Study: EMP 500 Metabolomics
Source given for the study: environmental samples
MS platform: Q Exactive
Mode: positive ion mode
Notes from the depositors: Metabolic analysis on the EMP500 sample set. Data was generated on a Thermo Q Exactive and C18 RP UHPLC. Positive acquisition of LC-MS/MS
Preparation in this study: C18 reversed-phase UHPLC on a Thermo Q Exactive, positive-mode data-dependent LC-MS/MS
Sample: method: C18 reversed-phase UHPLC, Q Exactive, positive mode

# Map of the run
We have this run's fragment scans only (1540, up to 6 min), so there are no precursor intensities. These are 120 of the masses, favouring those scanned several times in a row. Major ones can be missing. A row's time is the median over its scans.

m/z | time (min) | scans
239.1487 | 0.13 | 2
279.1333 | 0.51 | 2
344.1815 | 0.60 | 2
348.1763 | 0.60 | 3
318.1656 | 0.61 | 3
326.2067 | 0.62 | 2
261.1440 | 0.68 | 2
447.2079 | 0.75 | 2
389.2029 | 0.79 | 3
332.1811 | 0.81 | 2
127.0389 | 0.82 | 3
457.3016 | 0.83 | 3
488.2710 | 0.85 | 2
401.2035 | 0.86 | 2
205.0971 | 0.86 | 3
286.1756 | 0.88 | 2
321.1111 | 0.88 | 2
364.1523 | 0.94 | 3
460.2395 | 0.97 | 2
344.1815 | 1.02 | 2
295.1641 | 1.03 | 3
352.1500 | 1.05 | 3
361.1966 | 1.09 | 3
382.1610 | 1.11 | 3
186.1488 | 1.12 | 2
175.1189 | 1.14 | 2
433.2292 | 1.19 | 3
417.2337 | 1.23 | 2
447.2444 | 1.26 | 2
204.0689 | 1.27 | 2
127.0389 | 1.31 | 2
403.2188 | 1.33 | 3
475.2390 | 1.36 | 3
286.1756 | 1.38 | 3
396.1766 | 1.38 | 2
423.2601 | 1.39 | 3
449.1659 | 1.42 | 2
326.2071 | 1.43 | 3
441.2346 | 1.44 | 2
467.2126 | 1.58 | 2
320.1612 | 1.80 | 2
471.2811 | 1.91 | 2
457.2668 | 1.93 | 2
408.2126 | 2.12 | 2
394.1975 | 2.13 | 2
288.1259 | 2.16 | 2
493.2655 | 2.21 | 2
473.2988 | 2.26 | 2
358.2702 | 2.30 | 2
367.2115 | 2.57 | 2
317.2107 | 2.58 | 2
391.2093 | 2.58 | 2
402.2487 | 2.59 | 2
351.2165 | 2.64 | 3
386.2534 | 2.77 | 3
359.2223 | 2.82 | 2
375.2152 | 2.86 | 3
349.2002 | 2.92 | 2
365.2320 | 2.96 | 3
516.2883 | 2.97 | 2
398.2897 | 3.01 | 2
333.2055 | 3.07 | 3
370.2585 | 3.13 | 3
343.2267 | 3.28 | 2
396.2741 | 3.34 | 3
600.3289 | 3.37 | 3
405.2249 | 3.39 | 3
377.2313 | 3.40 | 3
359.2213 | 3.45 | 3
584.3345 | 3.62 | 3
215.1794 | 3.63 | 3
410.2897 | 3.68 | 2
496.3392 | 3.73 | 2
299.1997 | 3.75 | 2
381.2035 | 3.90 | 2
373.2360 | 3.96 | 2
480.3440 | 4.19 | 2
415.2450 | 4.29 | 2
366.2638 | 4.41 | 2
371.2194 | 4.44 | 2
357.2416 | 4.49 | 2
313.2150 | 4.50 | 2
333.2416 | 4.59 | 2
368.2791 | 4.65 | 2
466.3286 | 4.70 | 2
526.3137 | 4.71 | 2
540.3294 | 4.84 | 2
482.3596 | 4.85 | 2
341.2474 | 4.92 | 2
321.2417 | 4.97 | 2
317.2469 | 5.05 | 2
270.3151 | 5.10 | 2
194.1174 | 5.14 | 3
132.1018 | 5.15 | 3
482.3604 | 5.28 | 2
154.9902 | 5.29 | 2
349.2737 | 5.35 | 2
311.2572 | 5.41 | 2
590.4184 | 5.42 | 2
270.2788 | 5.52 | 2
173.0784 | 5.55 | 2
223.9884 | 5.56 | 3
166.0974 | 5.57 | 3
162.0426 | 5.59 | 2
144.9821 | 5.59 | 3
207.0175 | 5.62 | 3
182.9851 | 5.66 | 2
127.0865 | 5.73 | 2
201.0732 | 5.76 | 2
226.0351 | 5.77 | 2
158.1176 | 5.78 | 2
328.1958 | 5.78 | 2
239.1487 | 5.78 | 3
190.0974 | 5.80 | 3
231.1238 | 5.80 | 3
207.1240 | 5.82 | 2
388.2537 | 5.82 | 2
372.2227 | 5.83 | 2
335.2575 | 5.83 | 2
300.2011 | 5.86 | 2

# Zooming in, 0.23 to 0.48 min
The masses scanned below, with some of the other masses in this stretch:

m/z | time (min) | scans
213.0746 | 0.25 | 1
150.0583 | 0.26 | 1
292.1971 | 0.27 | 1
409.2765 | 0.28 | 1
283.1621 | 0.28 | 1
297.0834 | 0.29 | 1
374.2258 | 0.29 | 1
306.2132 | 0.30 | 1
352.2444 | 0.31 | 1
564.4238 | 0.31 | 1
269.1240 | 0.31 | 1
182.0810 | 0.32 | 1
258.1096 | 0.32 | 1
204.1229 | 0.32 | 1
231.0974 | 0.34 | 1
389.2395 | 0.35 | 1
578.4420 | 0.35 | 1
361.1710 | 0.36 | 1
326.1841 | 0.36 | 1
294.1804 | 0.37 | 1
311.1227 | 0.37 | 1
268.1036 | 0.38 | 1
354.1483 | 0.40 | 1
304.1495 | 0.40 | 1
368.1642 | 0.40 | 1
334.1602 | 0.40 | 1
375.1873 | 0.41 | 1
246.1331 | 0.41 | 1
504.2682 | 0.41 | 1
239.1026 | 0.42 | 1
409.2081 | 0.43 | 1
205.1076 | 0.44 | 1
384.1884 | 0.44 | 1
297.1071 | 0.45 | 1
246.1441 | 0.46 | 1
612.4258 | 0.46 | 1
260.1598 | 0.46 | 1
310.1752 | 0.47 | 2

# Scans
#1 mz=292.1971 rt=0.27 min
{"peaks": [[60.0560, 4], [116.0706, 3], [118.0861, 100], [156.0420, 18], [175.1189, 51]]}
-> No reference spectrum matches. Formula: undetermined.

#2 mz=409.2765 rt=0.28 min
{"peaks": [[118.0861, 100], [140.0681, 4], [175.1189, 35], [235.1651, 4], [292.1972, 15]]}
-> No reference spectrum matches. Formula: undetermined. Fragments with one fitting formula: 118.0861 C5H12NO2+.

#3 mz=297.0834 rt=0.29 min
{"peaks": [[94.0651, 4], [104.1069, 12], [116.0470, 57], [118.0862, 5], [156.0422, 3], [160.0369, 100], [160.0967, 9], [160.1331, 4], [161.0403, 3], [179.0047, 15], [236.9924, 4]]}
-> Composition C14H14N2NaO4+; not identified further.
Peak assignments: 94.0651 C6H8N+; 116.0470 C6H7NNa+; 160.0369 C7H7NNaO2+

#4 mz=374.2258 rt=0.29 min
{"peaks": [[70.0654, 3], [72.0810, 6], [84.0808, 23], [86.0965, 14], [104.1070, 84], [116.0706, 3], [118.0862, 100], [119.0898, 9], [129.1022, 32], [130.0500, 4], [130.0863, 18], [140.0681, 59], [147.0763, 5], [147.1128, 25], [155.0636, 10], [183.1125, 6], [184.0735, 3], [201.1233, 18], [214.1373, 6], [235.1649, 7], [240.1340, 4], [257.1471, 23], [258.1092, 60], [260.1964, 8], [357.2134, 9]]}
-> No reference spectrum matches. Formula: undetermined. Fragments with one fitting formula: 147.1128 C6H15N2O2+, 147.0763 C5H11N2O3+, 130.0863 C6H12NO2+, 118.0862 C5H12NO2+, 104.1070 C5H14NO+, 86.0965 C5H12N+, 84.0808 C5H10N+, 72.0810 C4H10N+. Commonly read as 104.1070 (choline), 84.0808 (lysine or pipecolate immonium), though other structures fit.

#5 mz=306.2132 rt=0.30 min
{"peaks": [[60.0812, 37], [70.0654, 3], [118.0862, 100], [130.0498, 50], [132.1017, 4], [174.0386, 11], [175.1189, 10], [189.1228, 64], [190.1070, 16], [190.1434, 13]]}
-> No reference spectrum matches. Formula: undetermined. Fragments with one fitting formula: 118.0862 C5H12NO2+, 60.0812 C3H10N+.

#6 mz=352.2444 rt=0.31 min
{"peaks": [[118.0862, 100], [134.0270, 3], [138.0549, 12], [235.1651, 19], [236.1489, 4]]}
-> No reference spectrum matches. Formula: undetermined. Fragments with one fitting formula: 138.0549 C7H8NO2+, 118.0862 C5H12NO2+.

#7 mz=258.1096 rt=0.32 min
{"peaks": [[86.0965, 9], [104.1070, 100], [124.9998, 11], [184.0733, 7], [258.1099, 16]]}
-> C8H20NO6P, seen as [M+H]+. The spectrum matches Glycero-3-phosphocholine, C[N+](C)(C)CCOP(=O)([O-])OCC(O)CO (MSI level 2).
Peak assignments: 86.0965 C5H12N+; 104.1070 C5H14NO+; 124.9998 C2H6O4P+; 184.0733 C5H15NO4P+ (C3H6O2 lost); 258.1099 C8H21NO6P+ (precursor)

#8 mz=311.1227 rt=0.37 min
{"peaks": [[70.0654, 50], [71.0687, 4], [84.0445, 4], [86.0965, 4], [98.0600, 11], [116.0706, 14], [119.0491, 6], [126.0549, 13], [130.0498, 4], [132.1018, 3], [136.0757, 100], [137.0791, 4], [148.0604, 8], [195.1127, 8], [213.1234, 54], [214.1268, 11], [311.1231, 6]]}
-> Likely formula C14H18N2O6 ([M+H]+, ion C14H19N2O6+).
Peak assignments: 70.0654 C4H8N+; 84.0445 C4H6NO+; 98.0600 C5H8NO+; 116.0706 C5H10NO2+; 119.0491 C8H7O+; 126.0549 C6H8NO2+; 136.0757 C8H10NO+; 148.0604 C5H10NO4+; 195.1127 C10H15N2O2+; 213.1234 C10H17N2O3+ (C4H2O3 lost); 311.1231 C14H19N2O6+ (precursor)
Structure candidates for C14H18N2O6 [M+H]+, most likely first: tyrosylglutamic acid, NC(Cc1ccc(O)cc1)C(=O)NC(CCC(=O)O)C(=O)O 49%; other 51%

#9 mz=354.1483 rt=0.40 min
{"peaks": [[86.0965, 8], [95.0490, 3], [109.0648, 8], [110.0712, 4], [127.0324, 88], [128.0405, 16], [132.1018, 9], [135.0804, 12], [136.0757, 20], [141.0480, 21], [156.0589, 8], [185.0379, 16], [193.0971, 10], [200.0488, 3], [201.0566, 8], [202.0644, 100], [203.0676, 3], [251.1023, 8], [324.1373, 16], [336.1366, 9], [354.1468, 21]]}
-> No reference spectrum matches. Formula candidates: C16H24N3O4S+ 0.47. Neutral losses: CH2O to 324.1373. Fragments with one fitting formula: 136.0757 C8H10NO+, 109.0648 C7H9O+, 86.0965 C5H12N+. Commonly read as 136.0757 (tyrosine immonium), though other structures fit.

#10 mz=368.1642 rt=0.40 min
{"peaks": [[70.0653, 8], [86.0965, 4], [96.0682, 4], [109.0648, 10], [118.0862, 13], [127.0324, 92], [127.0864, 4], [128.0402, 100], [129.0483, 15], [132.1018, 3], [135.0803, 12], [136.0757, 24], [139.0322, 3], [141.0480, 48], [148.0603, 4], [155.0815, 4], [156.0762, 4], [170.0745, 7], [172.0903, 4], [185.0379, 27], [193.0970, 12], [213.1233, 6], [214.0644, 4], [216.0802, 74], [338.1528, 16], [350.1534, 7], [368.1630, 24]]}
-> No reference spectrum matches. Formula candidates: C17H26N3O4S+ 0.30. Neutral losses: CH2O to 338.1528. Fragments with one fitting formula: 136.0757 C8H10NO+, 118.0862 C5H12NO2+, 109.0648 C7H9O+, 70.0653 C4H8N+. Commonly read as 136.0757 (tyrosine immonium), though other structures fit.

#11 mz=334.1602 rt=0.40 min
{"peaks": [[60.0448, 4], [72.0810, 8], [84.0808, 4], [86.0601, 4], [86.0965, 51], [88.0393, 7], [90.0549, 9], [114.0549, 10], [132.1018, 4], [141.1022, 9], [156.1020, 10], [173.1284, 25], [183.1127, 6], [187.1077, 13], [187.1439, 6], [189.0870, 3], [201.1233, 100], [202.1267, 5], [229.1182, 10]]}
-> Likely formula C13H23N3O7 ([M+H]+, ion C13H24N3O7+).
Peak assignments: 72.0810 C4H10N+; 86.0965 C5H12N+; 88.0393 C3H6NO2+; 90.0549 C3H8NO2+; 114.0549 C5H8NO2+; 141.1022 C7H13N2O+; 156.1020 C8H14NO2+; 173.1284 C8H17N2O2+; 183.1127 C9H15N2O2+; 187.1077 C8H15N2O3+; 187.1439 C9H19N2O2+; 201.1233 C9H17N2O3+; 229.1182 C10H17N2O4+

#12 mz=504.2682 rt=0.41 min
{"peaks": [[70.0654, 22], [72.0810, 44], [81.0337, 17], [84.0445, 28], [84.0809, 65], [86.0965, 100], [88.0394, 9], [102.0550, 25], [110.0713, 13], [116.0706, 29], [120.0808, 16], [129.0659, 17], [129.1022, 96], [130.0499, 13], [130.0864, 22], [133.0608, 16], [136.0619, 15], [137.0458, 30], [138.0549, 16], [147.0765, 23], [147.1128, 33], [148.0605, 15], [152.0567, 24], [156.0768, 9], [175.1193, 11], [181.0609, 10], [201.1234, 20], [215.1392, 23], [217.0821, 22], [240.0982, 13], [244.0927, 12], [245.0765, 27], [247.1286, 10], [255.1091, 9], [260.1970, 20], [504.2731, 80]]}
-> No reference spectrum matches. Formula: undetermined. Fragments with one fitting formula: 147.1128 C6H15N2O2+, 147.0765 C5H11N2O3+, 138.0549 C7H8NO2+, 130.0864 C6H12NO2+, 130.0499 C5H8NO3+, 129.1022 C6H13N2O+, 129.0659 C5H9N2O2+, 120.0808 C8H10N+, 116.0706 C5H10NO2+, 102.0550 C4H8NO2+, 88.0394 C3H6NO2+, 86.0965 C5H12N+, 84.0809 C5H10N+, 84.0445 C4H6NO+, 81.0337 C5H5O+, 72.0810 C4H10N+, 70.0654 C4H8N+. Commonly read as 120.0808 (phenylalanine immonium), 86.0965 (leucine or isoleucine immonium), 84.0809 (lysine or pipecolate immonium), though other structures fit.

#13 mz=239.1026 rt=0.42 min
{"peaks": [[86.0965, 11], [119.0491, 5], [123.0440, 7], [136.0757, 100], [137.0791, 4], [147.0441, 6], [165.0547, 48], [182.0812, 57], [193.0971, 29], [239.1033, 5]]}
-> Neutral formula C11H14N2O4 ([M+H]+); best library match Gly-Tyr, SMILES C(c1ccc(O)cc1)C(NC(=O)CN)C(=O)O.
Peak assignments: 86.0965 C5H12N+; 119.0491 C8H7O+; 123.0440 C7H7O2+; 136.0757 C8H10NO+ tyrosine immonium; 147.0441 C9H7O2+ (C2H8N2O2 lost); 165.0547 C9H9O3+ from *C(Cc1ccc(O)cc1)C(=O)O; 182.0812 C9H12NO3+ from *NC(Cc1ccc(O)cc1)C(=O)O; 193.0971 C10H13N2O2+ (CH2O2 lost); 239.1033 C11H15N2O4+ (precursor)

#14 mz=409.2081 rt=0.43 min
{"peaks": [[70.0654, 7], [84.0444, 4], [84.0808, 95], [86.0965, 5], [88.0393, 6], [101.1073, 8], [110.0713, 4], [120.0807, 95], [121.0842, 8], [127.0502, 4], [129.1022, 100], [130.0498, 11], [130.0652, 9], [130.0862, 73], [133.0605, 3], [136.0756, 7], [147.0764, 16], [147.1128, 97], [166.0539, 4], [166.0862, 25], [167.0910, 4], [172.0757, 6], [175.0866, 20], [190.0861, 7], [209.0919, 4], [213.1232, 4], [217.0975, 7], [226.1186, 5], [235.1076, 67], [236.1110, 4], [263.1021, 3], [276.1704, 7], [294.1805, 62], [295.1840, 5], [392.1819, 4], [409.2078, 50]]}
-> Tentatively Asp-Phe-Lys, NCCCCC(NC(=O)C(Cc1ccccc1)NC(=O)C(N)CC(=O)O)C(=O)O or a related isomer (C19H28N4O6, [M+H]+). Class: Polypeptides.
Peak assignments: 70.0654 C4H8N+; 84.0444 C4H6NO+; 84.0808 C5H10N+; 86.0965 C5H12N+; 88.0393 C3H6NO2+; 101.1073 C5H13N2+; 120.0807 C8H10N+; 127.0502 C5H7N2O2+; 129.1022 C6H13N2O+; 130.0498 C5H8NO3+; 130.0652 C9H8N+; 130.0862 C6H12NO2+; 136.0756 C8H10NO+; 147.0764 C5H11N2O3+; 147.1128 C6H15N2O2+; 166.0862 C9H12NO2+; 172.0757 C11H10NO+; 175.0866 C10H11N2O+; 190.0861 C11H12NO2+; 209.0919 C10H13N2O3+; 217.0975 C12H13N2O2+; 226.1186 C10H16N3O3+; 235.1076 C12H15N2O3+; 276.1704 C15H22N3O2+; 294.1805 C15H24N3O3+; 409.2078 C19H29N4O6+ (precursor)

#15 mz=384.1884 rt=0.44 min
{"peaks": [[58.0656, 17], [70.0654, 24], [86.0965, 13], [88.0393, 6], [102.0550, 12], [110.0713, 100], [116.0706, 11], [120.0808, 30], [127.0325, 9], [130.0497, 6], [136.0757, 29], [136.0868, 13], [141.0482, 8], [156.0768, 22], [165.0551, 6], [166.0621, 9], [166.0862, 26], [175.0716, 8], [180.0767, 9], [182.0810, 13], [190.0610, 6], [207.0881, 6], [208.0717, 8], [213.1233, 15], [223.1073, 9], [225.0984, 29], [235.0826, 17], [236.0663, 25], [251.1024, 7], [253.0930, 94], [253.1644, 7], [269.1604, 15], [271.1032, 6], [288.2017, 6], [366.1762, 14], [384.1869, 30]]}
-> Likely formula C16H25N5O6 ([M+H]+, ion C16H26N5O6+). Class: Polypeptides.
Peak assignments: 58.0656 C3H8N+; 70.0654 C4H8N+; 86.0965 C5H12N+; 88.0393 C3H6NO2+; 102.0550 C4H8NO2+; 110.0713 C5H8N3+; 116.0706 C5H10NO2+; 120.0808 C8H10N+; 130.0497 C5H8NO3+; 136.0757 C8H10NO+; 136.0868 C7H10N3+; 156.0768 C6H10N3O2+; 165.0551 C9H9O3+; 166.0862 C9H12NO2+; 175.0716 C6H11N2O4+; 180.0767 C8H10N3O2+; 182.0810 C9H12NO3+; 190.0610 C9H8N3O2+; 207.0881 C9H11N4O2+; 208.0717 C9H10N3O3+; 213.1233 C10H17N2O3+; 223.1073 C11H15N2O3+; 225.0984 C9H13N4O3+; 235.0826 C10H11N4O3+; 236.0663 C10H10N3O4+; 251.1024 C12H15N2O4+; 253.0930 C10H13N4O4+; 269.1604 C12H21N4O3+; 271.1032 C10H15N4O5+; 366.1762 C16H24N5O5+ (H2O lost); 384.1869 C16H26N5O6+ (precursor)

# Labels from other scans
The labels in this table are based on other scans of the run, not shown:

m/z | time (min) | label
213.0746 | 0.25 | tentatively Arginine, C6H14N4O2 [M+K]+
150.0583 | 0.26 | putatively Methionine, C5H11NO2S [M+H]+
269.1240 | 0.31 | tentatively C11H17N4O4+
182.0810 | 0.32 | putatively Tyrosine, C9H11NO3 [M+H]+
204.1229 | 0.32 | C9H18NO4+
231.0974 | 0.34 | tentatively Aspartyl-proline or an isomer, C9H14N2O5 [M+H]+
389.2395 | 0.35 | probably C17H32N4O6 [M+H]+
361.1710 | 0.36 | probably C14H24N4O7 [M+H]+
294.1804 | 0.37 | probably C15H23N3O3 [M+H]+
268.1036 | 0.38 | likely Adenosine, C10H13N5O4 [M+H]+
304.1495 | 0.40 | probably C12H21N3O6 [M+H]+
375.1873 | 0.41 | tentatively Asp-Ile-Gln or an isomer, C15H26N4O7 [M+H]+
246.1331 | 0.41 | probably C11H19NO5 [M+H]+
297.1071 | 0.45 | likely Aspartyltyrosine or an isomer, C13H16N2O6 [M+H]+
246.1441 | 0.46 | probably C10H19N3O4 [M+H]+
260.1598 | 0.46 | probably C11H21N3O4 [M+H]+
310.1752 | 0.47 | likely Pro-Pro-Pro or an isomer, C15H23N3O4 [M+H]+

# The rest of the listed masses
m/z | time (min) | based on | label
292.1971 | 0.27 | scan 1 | not assigned
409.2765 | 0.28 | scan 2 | not assigned
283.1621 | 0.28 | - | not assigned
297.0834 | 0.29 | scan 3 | C14H14N2NaO4+
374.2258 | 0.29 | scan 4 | not assigned
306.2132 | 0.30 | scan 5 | not assigned
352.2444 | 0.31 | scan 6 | not assigned
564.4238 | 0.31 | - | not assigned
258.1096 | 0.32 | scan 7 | putatively Glycero-3-phosphocholine, C8H20NO6P [M+H]+
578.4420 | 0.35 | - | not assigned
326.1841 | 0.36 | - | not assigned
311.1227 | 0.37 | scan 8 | probably C14H18N2O6 [M+H]+
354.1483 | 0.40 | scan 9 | not assigned
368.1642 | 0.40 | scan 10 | not assigned
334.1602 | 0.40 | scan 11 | probably C13H23N3O7 [M+H]+
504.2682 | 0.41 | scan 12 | not assigned
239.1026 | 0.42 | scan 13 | putatively Gly-Tyr, C11H14N2O4 [M+H]+
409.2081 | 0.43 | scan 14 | tentatively Asp-Phe-Lys or an isomer, C19H28N4O6 [M+H]+
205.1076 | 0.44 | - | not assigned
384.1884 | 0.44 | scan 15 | probably C16H25N5O6 [M+H]+
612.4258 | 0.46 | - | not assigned